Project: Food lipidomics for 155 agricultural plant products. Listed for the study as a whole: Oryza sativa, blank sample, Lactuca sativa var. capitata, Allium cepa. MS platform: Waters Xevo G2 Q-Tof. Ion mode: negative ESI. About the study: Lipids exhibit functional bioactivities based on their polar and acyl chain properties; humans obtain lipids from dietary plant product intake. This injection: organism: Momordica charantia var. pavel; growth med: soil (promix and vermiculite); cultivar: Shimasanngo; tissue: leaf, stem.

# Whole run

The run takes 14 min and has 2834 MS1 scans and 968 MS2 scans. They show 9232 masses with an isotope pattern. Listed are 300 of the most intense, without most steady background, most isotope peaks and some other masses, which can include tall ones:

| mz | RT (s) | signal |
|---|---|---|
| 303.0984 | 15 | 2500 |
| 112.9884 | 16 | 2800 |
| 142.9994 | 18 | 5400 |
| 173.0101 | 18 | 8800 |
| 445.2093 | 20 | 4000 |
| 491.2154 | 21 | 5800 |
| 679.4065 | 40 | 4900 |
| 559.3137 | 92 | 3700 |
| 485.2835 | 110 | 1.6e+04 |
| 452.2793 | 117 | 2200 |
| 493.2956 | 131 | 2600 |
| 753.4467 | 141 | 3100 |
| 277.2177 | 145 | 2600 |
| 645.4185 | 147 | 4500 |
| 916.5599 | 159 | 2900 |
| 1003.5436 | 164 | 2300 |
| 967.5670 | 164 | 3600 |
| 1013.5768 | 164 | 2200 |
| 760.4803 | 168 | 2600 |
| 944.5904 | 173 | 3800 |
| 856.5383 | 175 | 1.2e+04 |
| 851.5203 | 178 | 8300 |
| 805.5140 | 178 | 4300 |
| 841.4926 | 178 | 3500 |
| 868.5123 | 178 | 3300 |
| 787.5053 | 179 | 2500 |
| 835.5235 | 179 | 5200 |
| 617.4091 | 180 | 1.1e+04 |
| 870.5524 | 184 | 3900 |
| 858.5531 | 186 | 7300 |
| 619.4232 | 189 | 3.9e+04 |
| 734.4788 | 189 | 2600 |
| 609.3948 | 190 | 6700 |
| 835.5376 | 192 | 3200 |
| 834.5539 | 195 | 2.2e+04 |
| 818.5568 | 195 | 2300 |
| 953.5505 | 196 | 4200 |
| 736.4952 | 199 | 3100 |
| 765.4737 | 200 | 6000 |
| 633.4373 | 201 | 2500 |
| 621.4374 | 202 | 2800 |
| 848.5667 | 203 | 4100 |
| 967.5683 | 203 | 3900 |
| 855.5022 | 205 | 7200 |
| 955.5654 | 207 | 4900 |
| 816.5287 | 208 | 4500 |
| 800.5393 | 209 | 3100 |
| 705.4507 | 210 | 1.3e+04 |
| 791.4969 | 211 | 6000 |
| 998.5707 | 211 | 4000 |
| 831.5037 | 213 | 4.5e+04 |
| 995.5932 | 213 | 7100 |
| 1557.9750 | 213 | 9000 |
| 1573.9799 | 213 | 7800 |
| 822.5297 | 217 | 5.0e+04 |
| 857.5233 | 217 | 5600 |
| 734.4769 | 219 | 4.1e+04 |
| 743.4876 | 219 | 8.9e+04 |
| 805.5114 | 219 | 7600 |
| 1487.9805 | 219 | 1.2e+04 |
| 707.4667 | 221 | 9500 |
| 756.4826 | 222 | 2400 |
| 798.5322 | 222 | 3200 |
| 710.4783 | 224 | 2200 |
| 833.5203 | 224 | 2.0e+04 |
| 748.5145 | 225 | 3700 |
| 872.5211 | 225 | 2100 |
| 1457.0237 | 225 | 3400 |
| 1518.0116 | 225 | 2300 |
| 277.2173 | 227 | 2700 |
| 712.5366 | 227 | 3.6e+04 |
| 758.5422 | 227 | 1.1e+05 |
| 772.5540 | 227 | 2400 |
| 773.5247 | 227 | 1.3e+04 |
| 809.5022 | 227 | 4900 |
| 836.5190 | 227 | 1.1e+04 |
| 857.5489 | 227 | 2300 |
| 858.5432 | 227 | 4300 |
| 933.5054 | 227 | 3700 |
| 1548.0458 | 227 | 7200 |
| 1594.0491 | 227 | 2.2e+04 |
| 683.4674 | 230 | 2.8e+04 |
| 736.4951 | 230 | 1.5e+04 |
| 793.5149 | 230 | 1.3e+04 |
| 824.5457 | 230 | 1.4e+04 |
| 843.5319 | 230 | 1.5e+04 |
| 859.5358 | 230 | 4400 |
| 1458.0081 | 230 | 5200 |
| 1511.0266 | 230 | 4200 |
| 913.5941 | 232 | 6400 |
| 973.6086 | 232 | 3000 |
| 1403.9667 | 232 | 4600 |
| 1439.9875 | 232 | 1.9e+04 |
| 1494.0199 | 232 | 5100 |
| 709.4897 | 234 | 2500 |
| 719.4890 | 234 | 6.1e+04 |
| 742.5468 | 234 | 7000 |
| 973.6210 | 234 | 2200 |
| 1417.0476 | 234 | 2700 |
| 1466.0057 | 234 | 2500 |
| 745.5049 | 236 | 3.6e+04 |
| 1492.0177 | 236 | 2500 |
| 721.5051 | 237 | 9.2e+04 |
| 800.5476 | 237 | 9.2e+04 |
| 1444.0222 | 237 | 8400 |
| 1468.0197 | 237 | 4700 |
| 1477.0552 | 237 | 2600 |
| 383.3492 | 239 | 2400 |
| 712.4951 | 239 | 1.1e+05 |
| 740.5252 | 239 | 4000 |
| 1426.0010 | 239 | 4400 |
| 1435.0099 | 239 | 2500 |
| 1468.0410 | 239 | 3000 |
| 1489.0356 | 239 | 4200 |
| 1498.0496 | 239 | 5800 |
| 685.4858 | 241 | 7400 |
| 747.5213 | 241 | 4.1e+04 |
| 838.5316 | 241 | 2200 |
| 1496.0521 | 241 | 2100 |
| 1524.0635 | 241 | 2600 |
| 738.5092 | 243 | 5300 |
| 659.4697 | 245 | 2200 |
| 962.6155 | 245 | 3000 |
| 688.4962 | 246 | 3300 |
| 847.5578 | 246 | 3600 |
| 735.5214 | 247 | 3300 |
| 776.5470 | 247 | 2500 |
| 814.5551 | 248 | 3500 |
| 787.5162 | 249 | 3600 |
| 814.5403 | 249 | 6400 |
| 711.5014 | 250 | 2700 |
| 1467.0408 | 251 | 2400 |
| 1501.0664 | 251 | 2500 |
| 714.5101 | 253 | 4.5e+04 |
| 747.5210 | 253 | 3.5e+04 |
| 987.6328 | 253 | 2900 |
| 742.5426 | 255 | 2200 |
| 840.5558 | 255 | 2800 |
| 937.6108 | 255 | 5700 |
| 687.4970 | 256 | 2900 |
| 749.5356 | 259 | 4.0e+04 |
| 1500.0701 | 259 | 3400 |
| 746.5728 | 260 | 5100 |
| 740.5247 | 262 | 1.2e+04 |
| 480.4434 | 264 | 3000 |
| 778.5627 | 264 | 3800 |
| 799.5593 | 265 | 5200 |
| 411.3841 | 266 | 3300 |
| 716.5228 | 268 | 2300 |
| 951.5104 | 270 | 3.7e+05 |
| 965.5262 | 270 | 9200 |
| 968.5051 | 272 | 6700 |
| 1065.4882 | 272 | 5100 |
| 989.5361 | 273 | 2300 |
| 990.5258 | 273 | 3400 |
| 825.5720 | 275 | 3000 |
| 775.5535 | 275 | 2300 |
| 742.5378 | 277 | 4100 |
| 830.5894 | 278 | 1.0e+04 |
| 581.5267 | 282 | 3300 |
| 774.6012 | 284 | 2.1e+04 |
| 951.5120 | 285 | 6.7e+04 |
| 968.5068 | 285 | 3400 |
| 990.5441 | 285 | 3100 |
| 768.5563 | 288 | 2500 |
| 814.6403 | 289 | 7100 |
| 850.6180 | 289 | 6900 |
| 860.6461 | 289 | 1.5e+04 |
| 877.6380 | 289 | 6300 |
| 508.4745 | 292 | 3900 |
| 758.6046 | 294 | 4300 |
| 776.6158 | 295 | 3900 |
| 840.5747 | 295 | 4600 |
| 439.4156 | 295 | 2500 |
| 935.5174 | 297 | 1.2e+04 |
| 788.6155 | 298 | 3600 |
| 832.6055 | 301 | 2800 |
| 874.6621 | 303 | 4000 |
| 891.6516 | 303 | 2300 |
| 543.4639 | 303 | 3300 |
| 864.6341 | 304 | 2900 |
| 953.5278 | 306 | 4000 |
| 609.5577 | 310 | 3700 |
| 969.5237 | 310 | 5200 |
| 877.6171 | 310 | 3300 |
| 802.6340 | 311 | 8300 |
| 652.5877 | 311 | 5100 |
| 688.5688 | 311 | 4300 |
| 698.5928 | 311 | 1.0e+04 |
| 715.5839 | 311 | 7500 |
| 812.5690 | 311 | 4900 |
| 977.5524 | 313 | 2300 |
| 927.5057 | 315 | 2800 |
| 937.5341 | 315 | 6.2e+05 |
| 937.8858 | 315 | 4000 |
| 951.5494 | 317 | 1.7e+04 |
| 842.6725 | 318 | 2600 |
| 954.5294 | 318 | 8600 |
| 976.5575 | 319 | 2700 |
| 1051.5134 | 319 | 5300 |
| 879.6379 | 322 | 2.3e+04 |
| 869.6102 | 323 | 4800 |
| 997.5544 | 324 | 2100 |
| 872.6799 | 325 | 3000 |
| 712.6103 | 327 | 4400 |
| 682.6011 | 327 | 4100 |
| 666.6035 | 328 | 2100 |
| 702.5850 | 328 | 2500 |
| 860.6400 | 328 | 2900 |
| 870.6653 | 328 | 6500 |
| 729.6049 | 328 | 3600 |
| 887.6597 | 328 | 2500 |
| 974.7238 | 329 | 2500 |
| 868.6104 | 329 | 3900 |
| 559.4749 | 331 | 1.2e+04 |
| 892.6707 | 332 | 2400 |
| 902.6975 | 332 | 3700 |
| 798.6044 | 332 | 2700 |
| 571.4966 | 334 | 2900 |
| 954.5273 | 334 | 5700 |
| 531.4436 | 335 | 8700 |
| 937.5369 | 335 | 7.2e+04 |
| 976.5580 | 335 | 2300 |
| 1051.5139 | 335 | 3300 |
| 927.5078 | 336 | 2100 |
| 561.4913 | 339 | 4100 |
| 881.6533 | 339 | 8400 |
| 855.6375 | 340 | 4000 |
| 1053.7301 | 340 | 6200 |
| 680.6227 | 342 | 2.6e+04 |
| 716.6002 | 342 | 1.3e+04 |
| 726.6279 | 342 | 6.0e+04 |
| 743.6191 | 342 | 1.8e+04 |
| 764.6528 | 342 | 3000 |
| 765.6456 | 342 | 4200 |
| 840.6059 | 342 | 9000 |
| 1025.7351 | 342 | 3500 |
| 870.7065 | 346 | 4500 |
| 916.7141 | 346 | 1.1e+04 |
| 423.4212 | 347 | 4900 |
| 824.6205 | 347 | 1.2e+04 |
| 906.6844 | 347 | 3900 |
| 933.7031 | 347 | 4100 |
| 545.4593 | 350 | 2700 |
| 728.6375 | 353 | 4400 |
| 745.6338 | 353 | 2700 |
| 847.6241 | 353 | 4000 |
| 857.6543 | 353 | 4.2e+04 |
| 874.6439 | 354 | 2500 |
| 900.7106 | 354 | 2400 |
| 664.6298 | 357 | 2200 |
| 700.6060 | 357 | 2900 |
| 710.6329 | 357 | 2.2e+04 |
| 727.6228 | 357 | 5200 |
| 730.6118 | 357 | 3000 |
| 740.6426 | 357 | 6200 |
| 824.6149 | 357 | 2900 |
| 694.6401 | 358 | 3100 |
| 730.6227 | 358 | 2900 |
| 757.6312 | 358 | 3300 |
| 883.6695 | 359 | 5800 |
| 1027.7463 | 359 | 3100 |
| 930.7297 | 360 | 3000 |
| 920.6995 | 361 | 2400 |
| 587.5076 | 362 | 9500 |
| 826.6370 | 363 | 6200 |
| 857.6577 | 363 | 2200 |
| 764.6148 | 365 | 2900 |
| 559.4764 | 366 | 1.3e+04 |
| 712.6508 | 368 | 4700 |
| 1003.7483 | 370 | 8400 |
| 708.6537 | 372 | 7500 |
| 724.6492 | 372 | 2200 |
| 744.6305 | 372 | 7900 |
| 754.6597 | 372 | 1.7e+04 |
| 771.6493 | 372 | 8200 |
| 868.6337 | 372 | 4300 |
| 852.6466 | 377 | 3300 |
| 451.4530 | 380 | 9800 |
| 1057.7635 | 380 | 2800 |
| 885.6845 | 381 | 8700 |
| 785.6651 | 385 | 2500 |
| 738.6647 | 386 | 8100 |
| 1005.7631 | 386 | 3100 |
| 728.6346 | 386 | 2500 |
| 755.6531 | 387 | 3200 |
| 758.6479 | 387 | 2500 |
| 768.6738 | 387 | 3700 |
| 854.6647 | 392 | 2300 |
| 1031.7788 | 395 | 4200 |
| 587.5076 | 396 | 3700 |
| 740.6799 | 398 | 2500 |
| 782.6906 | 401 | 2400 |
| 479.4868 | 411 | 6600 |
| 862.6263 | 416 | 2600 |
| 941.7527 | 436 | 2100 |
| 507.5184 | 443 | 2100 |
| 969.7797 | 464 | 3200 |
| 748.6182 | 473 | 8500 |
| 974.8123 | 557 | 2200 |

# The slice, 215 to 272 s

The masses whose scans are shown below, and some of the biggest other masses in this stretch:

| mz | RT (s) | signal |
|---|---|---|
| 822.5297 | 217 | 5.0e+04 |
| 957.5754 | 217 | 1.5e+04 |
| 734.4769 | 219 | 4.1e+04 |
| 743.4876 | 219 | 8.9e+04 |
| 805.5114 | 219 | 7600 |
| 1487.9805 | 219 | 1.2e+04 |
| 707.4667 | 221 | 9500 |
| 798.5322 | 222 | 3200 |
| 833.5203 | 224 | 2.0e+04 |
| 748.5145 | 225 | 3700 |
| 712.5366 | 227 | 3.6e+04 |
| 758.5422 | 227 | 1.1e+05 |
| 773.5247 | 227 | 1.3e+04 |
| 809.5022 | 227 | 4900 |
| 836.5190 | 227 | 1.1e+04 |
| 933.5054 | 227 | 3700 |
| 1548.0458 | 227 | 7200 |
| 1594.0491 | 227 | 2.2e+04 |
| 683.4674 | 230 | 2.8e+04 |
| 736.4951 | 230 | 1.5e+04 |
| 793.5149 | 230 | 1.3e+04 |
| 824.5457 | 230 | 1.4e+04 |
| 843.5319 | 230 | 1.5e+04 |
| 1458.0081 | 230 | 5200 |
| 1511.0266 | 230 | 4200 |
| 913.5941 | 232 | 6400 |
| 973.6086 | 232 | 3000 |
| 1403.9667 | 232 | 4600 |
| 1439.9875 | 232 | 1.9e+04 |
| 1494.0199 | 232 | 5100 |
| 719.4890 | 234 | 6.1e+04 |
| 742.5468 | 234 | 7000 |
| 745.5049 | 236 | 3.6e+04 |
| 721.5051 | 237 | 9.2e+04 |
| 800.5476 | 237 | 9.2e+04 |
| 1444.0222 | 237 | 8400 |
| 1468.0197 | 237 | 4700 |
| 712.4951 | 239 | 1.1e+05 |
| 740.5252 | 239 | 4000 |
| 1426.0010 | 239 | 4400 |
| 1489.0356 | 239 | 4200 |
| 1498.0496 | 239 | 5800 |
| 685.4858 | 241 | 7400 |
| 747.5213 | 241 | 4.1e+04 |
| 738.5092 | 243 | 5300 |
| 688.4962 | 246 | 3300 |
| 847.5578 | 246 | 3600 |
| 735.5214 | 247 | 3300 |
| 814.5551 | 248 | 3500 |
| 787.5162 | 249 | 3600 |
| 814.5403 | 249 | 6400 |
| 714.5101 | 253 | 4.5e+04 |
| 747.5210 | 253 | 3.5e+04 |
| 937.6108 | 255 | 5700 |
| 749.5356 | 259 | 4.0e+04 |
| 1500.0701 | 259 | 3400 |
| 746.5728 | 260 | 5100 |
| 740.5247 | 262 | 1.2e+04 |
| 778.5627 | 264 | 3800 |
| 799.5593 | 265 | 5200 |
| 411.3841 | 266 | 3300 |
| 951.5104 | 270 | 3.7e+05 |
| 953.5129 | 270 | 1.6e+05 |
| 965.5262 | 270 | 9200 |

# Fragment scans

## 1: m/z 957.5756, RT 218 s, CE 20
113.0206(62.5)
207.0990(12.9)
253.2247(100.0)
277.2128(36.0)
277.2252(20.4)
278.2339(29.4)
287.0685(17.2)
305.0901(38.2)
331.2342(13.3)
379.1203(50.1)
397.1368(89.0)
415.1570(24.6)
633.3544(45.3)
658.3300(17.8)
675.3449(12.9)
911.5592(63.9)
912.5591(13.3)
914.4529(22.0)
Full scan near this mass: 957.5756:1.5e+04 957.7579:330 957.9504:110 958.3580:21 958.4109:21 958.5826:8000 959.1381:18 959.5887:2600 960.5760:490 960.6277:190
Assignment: Tentative composition C50H86O15P-. Estimated probability 0.56.
Peak formulas, by exact mass:
305.0901 C12H17O9-
379.1203 C22H19O6-
675.3449 C33H56O12P-
911.5592 C49H84O13P- (CH2O2 lost)

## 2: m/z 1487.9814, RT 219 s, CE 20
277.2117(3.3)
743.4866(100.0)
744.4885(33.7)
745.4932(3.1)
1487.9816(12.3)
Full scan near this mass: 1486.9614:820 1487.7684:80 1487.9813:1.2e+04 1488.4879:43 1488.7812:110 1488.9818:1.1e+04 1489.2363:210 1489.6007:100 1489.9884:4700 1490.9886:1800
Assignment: The ion is C80H145O20P2-. This ion alone may not settle the call. Some main peaks are unassigned, so the spectrum may be mixed.

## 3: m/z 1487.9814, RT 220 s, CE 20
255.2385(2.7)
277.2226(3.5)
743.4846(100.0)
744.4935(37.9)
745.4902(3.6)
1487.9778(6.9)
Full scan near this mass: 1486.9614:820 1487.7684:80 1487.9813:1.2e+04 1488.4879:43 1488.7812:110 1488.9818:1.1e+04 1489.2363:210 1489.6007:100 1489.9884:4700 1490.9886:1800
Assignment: The ion is C80H145O20P2-. This ion alone may not settle the call. Some main peaks are unassigned, so the spectrum may be mixed.

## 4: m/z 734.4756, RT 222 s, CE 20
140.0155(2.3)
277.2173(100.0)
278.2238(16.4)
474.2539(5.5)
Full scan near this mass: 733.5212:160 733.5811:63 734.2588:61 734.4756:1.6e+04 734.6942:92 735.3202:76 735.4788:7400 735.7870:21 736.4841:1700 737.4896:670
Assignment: Likely formula C41H70NO8P ([M-H]-, ion C41H69NO8P-). Estimated probability 0.99. Likely class: Glycerophospholipids.
Peak formulas, by exact mass:
277.2173 C18H29O2-
Chance of each structure for C41H70NO8P [M-H]-:
CCC=CCC=CCC=CCCCCCCCC(=O)OCC(O)COP(=O)(O)OCCNC(=O)CCCCC=CCC=CCC=CCCCCC (0.12)
something else (0.88)

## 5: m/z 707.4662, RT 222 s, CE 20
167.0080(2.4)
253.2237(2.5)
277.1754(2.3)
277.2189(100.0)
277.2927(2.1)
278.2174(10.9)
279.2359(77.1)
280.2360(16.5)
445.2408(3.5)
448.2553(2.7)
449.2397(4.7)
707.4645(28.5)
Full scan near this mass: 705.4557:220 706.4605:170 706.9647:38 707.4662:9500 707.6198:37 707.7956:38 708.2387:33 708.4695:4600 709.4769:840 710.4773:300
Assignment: Likely formula C40H69O8P ([M-H]-, ion C40H68O8P-). A better scan would help confirm this. Estimated probability 0.82.
Peak formulas, by exact mass:
277.2189 C18H29O2-
707.4645 C40H68O8P- precursor
Chance of each structure for C40H69O8P [M-H]-:
CCC=CCC=CCC=CCCCCCCCC(=O)OC(COC(=O)CCCCCCCC=CCC=CCCCC)COP(=O)(O)OCC (0.25)
CCC=CCC=CCC=CCCCCCCCC(=O)OC(COC(=O)CCCCCCCC=CCC=CCCCCC)COP(=O)(O)OC (0.14)
something else (0.61)

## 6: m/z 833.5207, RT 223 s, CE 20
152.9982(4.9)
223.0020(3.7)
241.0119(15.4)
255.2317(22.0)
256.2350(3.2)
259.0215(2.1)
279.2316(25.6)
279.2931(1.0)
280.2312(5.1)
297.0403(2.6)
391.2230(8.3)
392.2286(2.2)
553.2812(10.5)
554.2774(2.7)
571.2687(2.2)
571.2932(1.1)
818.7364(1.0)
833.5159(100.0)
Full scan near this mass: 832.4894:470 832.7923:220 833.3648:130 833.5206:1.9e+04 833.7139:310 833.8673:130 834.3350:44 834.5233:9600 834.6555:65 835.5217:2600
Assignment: PI 16:0_18:2, C43H79O13P, [M-H]-; phosphatidylinositol by its class-specific fragments. Chain lengths come from the fragments; sn-positions and double-bond positions are open.
Peak formulas, by exact mass:
255.2317 C16H31O2-
279.2316 C18H31O2-
571.2932 C25H48O12P-
833.5159 C43H78O13P- precursor

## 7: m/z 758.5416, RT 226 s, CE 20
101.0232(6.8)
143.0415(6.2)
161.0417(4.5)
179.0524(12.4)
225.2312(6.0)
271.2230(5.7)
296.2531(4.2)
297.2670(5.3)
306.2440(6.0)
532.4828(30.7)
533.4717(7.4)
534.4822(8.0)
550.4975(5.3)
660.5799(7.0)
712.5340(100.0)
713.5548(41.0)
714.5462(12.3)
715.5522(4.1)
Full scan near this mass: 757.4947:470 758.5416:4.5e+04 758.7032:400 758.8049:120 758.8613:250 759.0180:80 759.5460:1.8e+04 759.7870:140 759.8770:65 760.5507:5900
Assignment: Tentative composition C41H76NO11-. Estimated probability 0.78.
Peak formulas, by exact mass:
101.0232 C4H5O3-
306.2440 C19H32NO2-
533.4717 C38H61O-
550.4975 C38H64NO-
712.5340 C40H74NO9- (CH2O2 lost)
714.5462 C40H76NO9- (CO2 lost)

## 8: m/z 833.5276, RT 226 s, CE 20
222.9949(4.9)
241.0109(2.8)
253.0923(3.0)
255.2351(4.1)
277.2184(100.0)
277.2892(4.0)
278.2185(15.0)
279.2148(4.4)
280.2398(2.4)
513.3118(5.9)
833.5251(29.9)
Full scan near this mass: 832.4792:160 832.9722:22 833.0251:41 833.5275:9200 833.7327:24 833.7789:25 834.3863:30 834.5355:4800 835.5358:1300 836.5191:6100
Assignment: Likely formula C43H79O13P ([M-H]-, ion C43H78O13P-). Estimated probability 0.84. Likely class: Glycerophospholipids. A better scan would help confirm this.
Peak formulas, by exact mass:
255.2351 C16H31O2-
277.2184 C18H29O2-
513.3118 C27H45O9-
833.5251 C43H78O13P- precursor

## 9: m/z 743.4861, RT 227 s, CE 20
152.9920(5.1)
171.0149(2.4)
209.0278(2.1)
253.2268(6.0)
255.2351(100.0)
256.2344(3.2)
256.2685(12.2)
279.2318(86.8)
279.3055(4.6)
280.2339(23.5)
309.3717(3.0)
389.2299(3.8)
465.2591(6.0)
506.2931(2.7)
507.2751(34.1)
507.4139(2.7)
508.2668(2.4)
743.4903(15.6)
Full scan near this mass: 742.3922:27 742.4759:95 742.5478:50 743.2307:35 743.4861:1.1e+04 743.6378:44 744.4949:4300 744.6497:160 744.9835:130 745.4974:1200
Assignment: Likely formula C40H73O10P ([M-H]-, ion C40H72O10P-). Estimated probability 0.97.
Peak formulas, by exact mass:
255.2351 C16H31O2-
279.2318 C18H31O2-
279.3055 C20H39-
465.2591 C22H42O8P-
507.2751 C24H44O9P-
743.4903 C40H72O10P- precursor

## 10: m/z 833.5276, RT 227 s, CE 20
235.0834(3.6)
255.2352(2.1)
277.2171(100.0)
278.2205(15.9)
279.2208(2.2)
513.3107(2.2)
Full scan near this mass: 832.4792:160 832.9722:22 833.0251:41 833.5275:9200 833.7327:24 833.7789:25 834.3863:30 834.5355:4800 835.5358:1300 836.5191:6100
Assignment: Likely formula C43H79O13P ([M-H]-, ion C43H78O13P-). A better scan would help confirm this. Estimated probability 0.85.
Peak formulas, by exact mass:
277.2171 C18H29O2-

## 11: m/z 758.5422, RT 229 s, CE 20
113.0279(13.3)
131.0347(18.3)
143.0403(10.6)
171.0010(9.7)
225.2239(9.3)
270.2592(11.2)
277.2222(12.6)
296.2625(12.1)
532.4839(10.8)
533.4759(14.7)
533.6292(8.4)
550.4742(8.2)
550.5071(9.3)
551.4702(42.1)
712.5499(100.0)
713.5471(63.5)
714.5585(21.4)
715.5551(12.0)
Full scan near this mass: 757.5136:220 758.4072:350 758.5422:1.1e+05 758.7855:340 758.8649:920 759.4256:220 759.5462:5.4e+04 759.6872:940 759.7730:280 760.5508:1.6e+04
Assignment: Tentative composition C41H76NO11-. Estimated probability 0.54.
Peak formulas, by exact mass:
131.0347 C5H7O4-
225.2239 C15H29O-
296.2625 C18H34NO2-
532.4839 C38H62N-
551.4702 C34H63O5-
714.5585 C40H76NO9- (CO2 lost)

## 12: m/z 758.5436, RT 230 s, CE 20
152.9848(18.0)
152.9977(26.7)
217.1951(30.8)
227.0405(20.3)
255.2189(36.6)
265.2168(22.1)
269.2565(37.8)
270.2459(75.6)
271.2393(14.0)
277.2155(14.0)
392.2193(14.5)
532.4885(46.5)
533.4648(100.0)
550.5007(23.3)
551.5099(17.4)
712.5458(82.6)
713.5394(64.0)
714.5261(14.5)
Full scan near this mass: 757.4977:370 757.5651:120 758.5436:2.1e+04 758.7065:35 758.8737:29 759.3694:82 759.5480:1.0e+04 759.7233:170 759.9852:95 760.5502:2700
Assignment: The ion is C41H76NO11-. A better scan would help confirm this. Estimated probability 0.97.
Peak formulas, by exact mass:
217.1951 C16H25-
227.0405 C6H11O9-
265.2168 C17H29O2-
270.2459 C16H32NO2-
277.2155 C18H29O2-
532.4885 C38H62N-
550.5007 C38H64NO-
551.5099 C35H67O4-

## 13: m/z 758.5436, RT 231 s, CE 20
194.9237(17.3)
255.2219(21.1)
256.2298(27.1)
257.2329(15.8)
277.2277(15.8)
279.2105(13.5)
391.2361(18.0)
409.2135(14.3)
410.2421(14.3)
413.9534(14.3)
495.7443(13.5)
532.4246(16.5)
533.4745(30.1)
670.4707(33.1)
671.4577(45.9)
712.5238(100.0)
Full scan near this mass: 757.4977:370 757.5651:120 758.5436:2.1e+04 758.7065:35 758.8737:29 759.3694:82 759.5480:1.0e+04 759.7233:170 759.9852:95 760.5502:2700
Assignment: The ion is C41H76NO11-. Estimated probability 0.96. Likely class: Sphingolipids. A better scan would help confirm this.
Peak formulas, by exact mass:
256.2298 C15H30NO2-
279.2105 C21H27-
391.2361 C19H35O8-
409.2135 C29H29O2-
410.2421 C18H36NO9-
532.4246 C29H58NO7-
670.4707 C40H64NO7-

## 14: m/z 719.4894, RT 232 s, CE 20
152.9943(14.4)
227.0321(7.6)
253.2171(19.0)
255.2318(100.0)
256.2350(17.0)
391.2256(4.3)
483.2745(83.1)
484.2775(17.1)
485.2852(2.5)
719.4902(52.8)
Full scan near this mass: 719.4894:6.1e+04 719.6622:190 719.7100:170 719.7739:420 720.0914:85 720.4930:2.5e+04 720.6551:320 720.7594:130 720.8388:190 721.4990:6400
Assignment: Lipid: PG 16:0_16:1 (C38H73O10P, [M-H]-). Chain lengths come from the fragments; sn-positions and double-bond positions are open.
Peak formulas, by exact mass:
152.9943 C3H6O5P-
227.0321 C6H12O7P-
253.2171 C16H29O2-
255.2318 C16H31O2-
483.2745 C22H44O9P-
719.4902 C38H72O10P- precursor

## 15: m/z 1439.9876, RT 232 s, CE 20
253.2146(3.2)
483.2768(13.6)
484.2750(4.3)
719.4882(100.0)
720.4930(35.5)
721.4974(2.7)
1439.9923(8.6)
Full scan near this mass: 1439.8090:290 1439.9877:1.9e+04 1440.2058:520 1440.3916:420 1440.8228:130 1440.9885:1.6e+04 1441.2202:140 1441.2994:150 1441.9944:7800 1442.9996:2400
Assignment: The ion is C76H145O20P2-. This ion alone may not settle the call. Some main peaks are unassigned, so the spectrum may be mixed.

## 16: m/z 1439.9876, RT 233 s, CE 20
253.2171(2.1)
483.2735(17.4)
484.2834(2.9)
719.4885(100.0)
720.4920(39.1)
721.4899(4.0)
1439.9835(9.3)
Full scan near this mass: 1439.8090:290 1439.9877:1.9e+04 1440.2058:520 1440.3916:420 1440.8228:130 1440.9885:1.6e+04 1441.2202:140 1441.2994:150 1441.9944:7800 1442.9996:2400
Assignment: The ion is C76H145O20P2-. This ion alone may not settle the call. Some main peaks are unassigned, so the spectrum may be mixed.

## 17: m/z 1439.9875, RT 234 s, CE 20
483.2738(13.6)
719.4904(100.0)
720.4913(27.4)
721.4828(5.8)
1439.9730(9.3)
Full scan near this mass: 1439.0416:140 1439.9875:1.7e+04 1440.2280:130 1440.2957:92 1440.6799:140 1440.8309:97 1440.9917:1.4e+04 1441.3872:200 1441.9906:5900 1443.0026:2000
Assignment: The ion is C76H145O20P2-. This ion alone may not settle the call. Some main peaks are unassigned, so the spectrum may be mixed.

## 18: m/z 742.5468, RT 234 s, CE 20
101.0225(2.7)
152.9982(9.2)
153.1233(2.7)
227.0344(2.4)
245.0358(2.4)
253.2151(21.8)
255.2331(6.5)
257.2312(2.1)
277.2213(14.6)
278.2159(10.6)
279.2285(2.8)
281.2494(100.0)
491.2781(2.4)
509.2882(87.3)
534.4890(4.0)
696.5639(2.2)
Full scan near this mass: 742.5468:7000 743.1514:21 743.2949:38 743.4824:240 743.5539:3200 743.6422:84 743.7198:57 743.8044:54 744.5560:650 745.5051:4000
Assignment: Tentative composition C41H76NO10-. This ion alone may not settle the call. Estimated probability 0.58.
Peak formulas, by exact mass:
253.2151 C16H29O2-
255.2331 C16H31O2-
281.2494 C18H33O2-
534.4890 C34H64NO3-

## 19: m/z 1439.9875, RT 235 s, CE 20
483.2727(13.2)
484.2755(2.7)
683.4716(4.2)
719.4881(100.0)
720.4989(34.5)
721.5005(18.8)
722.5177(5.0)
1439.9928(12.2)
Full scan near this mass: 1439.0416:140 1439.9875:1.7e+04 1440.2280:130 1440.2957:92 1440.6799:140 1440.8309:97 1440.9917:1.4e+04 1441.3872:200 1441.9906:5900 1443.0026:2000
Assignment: The ion is C76H145O20P2-. This ion alone may not settle the call. Some main peaks are unassigned, so the spectrum may be mixed.

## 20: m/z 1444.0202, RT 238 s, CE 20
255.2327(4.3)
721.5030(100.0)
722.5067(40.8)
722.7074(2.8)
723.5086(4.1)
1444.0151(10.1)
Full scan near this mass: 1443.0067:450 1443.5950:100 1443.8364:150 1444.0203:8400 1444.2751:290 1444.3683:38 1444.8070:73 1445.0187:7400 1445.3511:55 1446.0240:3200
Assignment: The ion is C76H149O20P2-. This ion alone may not settle the call. Some main peaks are unassigned, so the spectrum may be mixed.

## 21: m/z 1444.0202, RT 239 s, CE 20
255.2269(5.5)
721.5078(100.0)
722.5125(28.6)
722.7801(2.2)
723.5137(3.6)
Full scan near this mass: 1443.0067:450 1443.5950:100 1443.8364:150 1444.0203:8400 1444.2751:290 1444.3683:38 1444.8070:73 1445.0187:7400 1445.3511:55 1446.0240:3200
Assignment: The ion is C76H149O20P2-. This ion alone may not settle the call. Some main peaks are unassigned, so the spectrum may be mixed.

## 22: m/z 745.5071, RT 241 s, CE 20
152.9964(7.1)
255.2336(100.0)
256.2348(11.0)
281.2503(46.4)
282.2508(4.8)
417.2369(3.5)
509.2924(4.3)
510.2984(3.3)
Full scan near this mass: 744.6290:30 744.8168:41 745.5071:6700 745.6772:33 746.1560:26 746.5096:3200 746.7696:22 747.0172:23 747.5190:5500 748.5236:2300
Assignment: Likely formula C40H75O10P ([M-H]-, ion C40H74O10P-). Estimated probability 0.98. Likely class: Glycerophospholipids.
Peak formulas, by exact mass:
152.9964 C3H6O5P-
255.2336 C16H31O2-
281.2503 C18H33O2-
509.2924 C24H46O9P-

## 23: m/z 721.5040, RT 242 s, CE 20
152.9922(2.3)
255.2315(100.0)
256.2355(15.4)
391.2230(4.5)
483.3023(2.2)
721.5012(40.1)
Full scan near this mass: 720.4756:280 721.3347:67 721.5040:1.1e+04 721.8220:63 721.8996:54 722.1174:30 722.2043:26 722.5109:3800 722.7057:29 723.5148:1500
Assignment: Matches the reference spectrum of PG 16:0_16:0: C38H75O10P, ion [M-H]-.
Peak formulas, by exact mass:
255.2315 C16H31O2-
721.5012 C38H74O10P- precursor

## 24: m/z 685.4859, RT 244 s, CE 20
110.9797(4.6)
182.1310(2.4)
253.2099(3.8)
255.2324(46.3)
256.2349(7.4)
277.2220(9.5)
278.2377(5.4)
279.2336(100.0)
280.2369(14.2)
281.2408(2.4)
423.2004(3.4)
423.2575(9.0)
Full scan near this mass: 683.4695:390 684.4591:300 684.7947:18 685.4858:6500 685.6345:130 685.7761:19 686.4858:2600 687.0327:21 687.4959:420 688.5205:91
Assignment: Likely formula C38H71O8P ([M-H]-, ion C38H70O8P-). Estimated probability 0.97.
Peak formulas, by exact mass:
255.2324 C16H31O2-
279.2336 C18H31O2-
Chance of each structure for C38H71O8P [M-H]-:
CCCCCC=CCC=CCCCCCCCC(=O)OCC(COP(=O)(O)OC)OC(=O)CCCCCCCCCCCCCCC (in silico) (0.13)
CCCCCCC=CCCCCCCCC(=O)OCC(COP(=O)(O)OC)OC(=O)CCCCCCCC=CCCCCCCCC (0.11)
CCCCCCCC=CCCCCCCCC(=O)OCC(COP(=O)(O)OC)OC(=O)CCCCCCCC=CCCCCCCC (0.04)
something else (0.72)

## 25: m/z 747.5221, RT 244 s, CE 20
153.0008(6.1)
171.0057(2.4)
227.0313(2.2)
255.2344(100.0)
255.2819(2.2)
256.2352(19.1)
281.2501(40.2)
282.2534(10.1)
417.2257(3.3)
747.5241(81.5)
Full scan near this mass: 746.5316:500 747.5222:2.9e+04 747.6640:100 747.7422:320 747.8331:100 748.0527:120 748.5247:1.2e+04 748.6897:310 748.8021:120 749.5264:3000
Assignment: Tentative composition C40H76O10P-.
Peak formulas, by exact mass:
255.2344 C16H31O2-
281.2501 C18H33O2-
747.5241 C40H76O10P- precursor

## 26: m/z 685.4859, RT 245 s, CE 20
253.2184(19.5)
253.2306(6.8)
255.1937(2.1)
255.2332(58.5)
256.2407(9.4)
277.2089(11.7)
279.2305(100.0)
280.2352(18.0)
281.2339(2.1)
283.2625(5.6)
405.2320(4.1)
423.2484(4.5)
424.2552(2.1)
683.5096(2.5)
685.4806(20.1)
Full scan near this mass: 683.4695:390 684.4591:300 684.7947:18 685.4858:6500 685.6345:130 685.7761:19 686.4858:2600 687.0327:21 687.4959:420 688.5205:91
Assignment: Likely formula C38H71O8P ([M-H]-, ion C38H70O8P-). Estimated probability 0.96.
Peak formulas, by exact mass:
253.2184 C16H29O2-
255.2332 C16H31O2-
279.2305 C18H31O2-
283.2625 C18H35O2-
423.2484 C20H40O7P-
685.4806 C38H70O8P- precursor
Chance of each structure for C38H71O8P [M-H]-:
CCCCCC=CCC=CCCCCCCCC(=O)OCC(COP(=O)(O)OC)OC(=O)CCCCCCCCCCCCCCC (in silico) (0.13)
CCCCCCC=CCCCCCCCC(=O)OCC(COP(=O)(O)OC)OC(=O)CCCCCCCC=CCCCCCCCC (0.11)
CCCCCCCC=CCCCCCCCC(=O)OCC(COP(=O)(O)OC)OC(=O)CCCCCCCC=CCCCCCCC (0.04)
something else (0.72)

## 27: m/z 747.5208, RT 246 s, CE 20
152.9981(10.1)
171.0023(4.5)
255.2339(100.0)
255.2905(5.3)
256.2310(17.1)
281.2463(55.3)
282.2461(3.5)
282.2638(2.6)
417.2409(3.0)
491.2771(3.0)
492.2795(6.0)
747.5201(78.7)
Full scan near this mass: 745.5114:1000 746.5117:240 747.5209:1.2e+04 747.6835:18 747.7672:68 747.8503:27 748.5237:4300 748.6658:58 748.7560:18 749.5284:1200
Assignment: Tentative composition C40H76O10P-.
Peak formulas, by exact mass:
255.2339 C16H31O2-
281.2463 C18H33O2-
747.5201 C40H76O10P- precursor

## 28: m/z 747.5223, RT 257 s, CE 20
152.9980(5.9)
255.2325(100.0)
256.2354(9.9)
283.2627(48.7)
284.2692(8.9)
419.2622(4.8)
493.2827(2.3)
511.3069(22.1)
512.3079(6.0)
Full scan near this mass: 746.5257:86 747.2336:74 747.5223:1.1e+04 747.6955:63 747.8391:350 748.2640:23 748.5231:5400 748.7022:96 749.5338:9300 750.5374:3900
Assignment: Likely formula C40H77O10P ([M-H]-, ion C40H76O10P-). Estimated probability 0.99.
Peak formulas, by exact mass:
255.2325 C16H31O2-
283.2627 C18H35O2-
511.3069 C24H48O9P-

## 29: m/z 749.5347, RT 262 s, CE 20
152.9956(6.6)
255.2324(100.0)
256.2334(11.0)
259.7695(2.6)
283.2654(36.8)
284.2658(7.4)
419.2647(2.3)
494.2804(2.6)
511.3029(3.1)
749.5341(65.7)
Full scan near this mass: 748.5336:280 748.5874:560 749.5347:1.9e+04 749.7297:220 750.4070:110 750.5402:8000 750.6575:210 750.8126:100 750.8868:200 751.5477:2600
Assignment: [M-H]- of PG 16:0_18:0, C40H79O10P (rule-based lipid annotation). Branching and the place of the chain on the backbone are not determined.
Peak formulas, by exact mass:
152.9956 C3H6O5P-
255.2324 C16H31O2-
283.2654 C18H35O2-
749.5341 C40H78O10P- precursor

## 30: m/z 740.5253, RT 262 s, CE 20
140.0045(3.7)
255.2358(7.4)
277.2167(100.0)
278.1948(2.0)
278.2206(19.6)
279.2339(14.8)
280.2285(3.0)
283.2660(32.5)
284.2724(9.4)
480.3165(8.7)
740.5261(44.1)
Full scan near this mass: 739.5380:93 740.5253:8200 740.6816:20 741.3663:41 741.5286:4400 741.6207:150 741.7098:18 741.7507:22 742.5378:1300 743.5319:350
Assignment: Tentatively the lipid PE 36:3 (C41H76NO8P, [M-H]-). Estimated probability 0.50.
Peak formulas, by exact mass:
277.2167 C18H29O2-
279.2339 C18H31O2-
283.2660 C18H35O2-
740.5261 C41H75NO8P- precursor

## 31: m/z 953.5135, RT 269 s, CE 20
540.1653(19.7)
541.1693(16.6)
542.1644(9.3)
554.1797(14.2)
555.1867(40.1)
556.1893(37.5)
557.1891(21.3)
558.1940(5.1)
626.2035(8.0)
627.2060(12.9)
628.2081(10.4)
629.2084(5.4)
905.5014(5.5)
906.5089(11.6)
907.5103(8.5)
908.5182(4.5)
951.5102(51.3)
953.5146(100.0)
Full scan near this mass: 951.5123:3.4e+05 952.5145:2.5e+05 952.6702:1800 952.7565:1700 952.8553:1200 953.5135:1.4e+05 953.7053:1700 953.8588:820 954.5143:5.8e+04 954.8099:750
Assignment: Mass differences fit CH2O2 to 907.5103, CH4S to 905.5014. Formula: undetermined. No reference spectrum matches.

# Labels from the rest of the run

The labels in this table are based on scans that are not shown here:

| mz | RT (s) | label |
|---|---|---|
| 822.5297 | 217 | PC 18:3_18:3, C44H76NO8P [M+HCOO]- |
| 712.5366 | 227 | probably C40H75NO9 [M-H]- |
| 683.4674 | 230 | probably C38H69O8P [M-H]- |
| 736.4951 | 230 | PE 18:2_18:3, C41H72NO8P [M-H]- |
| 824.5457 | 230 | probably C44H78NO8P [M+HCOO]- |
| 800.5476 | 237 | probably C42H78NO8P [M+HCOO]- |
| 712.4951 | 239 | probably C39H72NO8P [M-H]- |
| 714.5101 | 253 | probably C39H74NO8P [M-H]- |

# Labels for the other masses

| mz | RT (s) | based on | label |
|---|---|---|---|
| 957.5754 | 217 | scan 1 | tentatively C50H86O15P- |
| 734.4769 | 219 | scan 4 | probably C41H70NO8P [M-H]- |
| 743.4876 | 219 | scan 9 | probably C40H73O10P [M-H]- |
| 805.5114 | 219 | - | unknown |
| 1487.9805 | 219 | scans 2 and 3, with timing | probably [2M-H]- of the molecule that gives 743.4876 (C40H73O10P) |
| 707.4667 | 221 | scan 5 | probably C40H69O8P [M-H]- |
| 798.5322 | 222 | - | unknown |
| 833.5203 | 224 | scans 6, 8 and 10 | PI 16:0_18:2, C43H79O13P [M-H]- |
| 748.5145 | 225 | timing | probably [M+Cl]- of the molecule that gives 712.5366 (C40H75NO9) |
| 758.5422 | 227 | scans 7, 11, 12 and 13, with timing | probably [M+HCOO]- of the molecule that gives 712.5366 (C40H75NO9) |
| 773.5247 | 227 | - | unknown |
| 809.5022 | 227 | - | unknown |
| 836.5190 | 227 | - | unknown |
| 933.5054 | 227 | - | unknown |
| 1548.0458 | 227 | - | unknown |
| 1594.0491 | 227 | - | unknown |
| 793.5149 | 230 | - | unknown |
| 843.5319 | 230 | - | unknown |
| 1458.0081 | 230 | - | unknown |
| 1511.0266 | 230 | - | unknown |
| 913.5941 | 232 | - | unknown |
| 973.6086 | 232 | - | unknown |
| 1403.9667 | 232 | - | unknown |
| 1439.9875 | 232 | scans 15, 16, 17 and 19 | probably C76H145O20P2- (the spectrum may be mixed) |
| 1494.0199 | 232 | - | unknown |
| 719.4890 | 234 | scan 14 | PG 16:0_16:1 or its isomer BMP, C38H73O10P [M-H]- |
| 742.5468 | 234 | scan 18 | tentatively C41H76NO10- |
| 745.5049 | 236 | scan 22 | probably C40H75O10P [M-H]- |
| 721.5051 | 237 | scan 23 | putatively PG 16:0_16:0 or its isomer BMP, C38H75O10P [M-H]- |
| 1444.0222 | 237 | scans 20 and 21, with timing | probably [2M-H]- of the molecule that gives 721.5051 (putatively PG 16:0_16:0 or its isomer BMP) |
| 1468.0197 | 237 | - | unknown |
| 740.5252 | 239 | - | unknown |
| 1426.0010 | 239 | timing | probably [2M-H]- of the molecule that gives 712.4951 (C39H72NO8P) |
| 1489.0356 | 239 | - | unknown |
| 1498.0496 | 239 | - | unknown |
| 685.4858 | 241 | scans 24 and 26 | probably C38H71O8P [M-H]- |
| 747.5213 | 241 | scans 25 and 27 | tentatively C40H76O10P- |
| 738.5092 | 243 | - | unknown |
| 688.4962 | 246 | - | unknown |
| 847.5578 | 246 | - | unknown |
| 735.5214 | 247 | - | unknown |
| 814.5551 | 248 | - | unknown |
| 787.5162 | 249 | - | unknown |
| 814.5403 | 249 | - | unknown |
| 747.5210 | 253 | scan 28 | probably C40H77O10P [M-H]- |
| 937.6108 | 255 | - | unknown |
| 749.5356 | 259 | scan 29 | PG 16:0_18:0 or its isomer BMP, C40H79O10P [M-H]- |
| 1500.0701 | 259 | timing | probably [2M-H]- of the molecule that gives 749.5356 (PG 16:0_18:0 or its isomer BMP) |
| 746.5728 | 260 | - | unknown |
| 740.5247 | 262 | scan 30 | tentatively PE 36:3, C41H76NO8P [M-H]- |
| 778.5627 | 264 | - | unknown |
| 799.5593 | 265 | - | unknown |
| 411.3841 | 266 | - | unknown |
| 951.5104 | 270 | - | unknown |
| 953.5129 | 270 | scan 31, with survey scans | probably an isotope peak of 951.5104 |
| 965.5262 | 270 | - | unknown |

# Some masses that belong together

- At 219 s, 2 masses probably come from one molecule, C40H73O10P: 743.4876 [M-H]- and 1487.9805 [2M-H]-.
- At 227 s, 3 masses probably come from one molecule, C40H75NO9: 712.5366 [M-H]-, 758.5422 [M+HCOO]- and 748.5145 [M+Cl]-.
- At 237 s, 2 masses probably come from one molecule, putatively PG 16:0_16:0 or its isomer BMP (C38H75O10P): 721.5051 [M-H]- and 1444.0222 [2M-H]-.
- At 239 s, 2 masses probably come from one molecule, C39H72NO8P: 712.4951 [M-H]- and 1426.0010 [2M-H]-.
- At 259 s, 2 masses probably come from one molecule, PG 16:0_18:0 or its isomer BMP (C40H79O10P): 749.5356 [M-H]- and 1500.0701 [2M-H]-.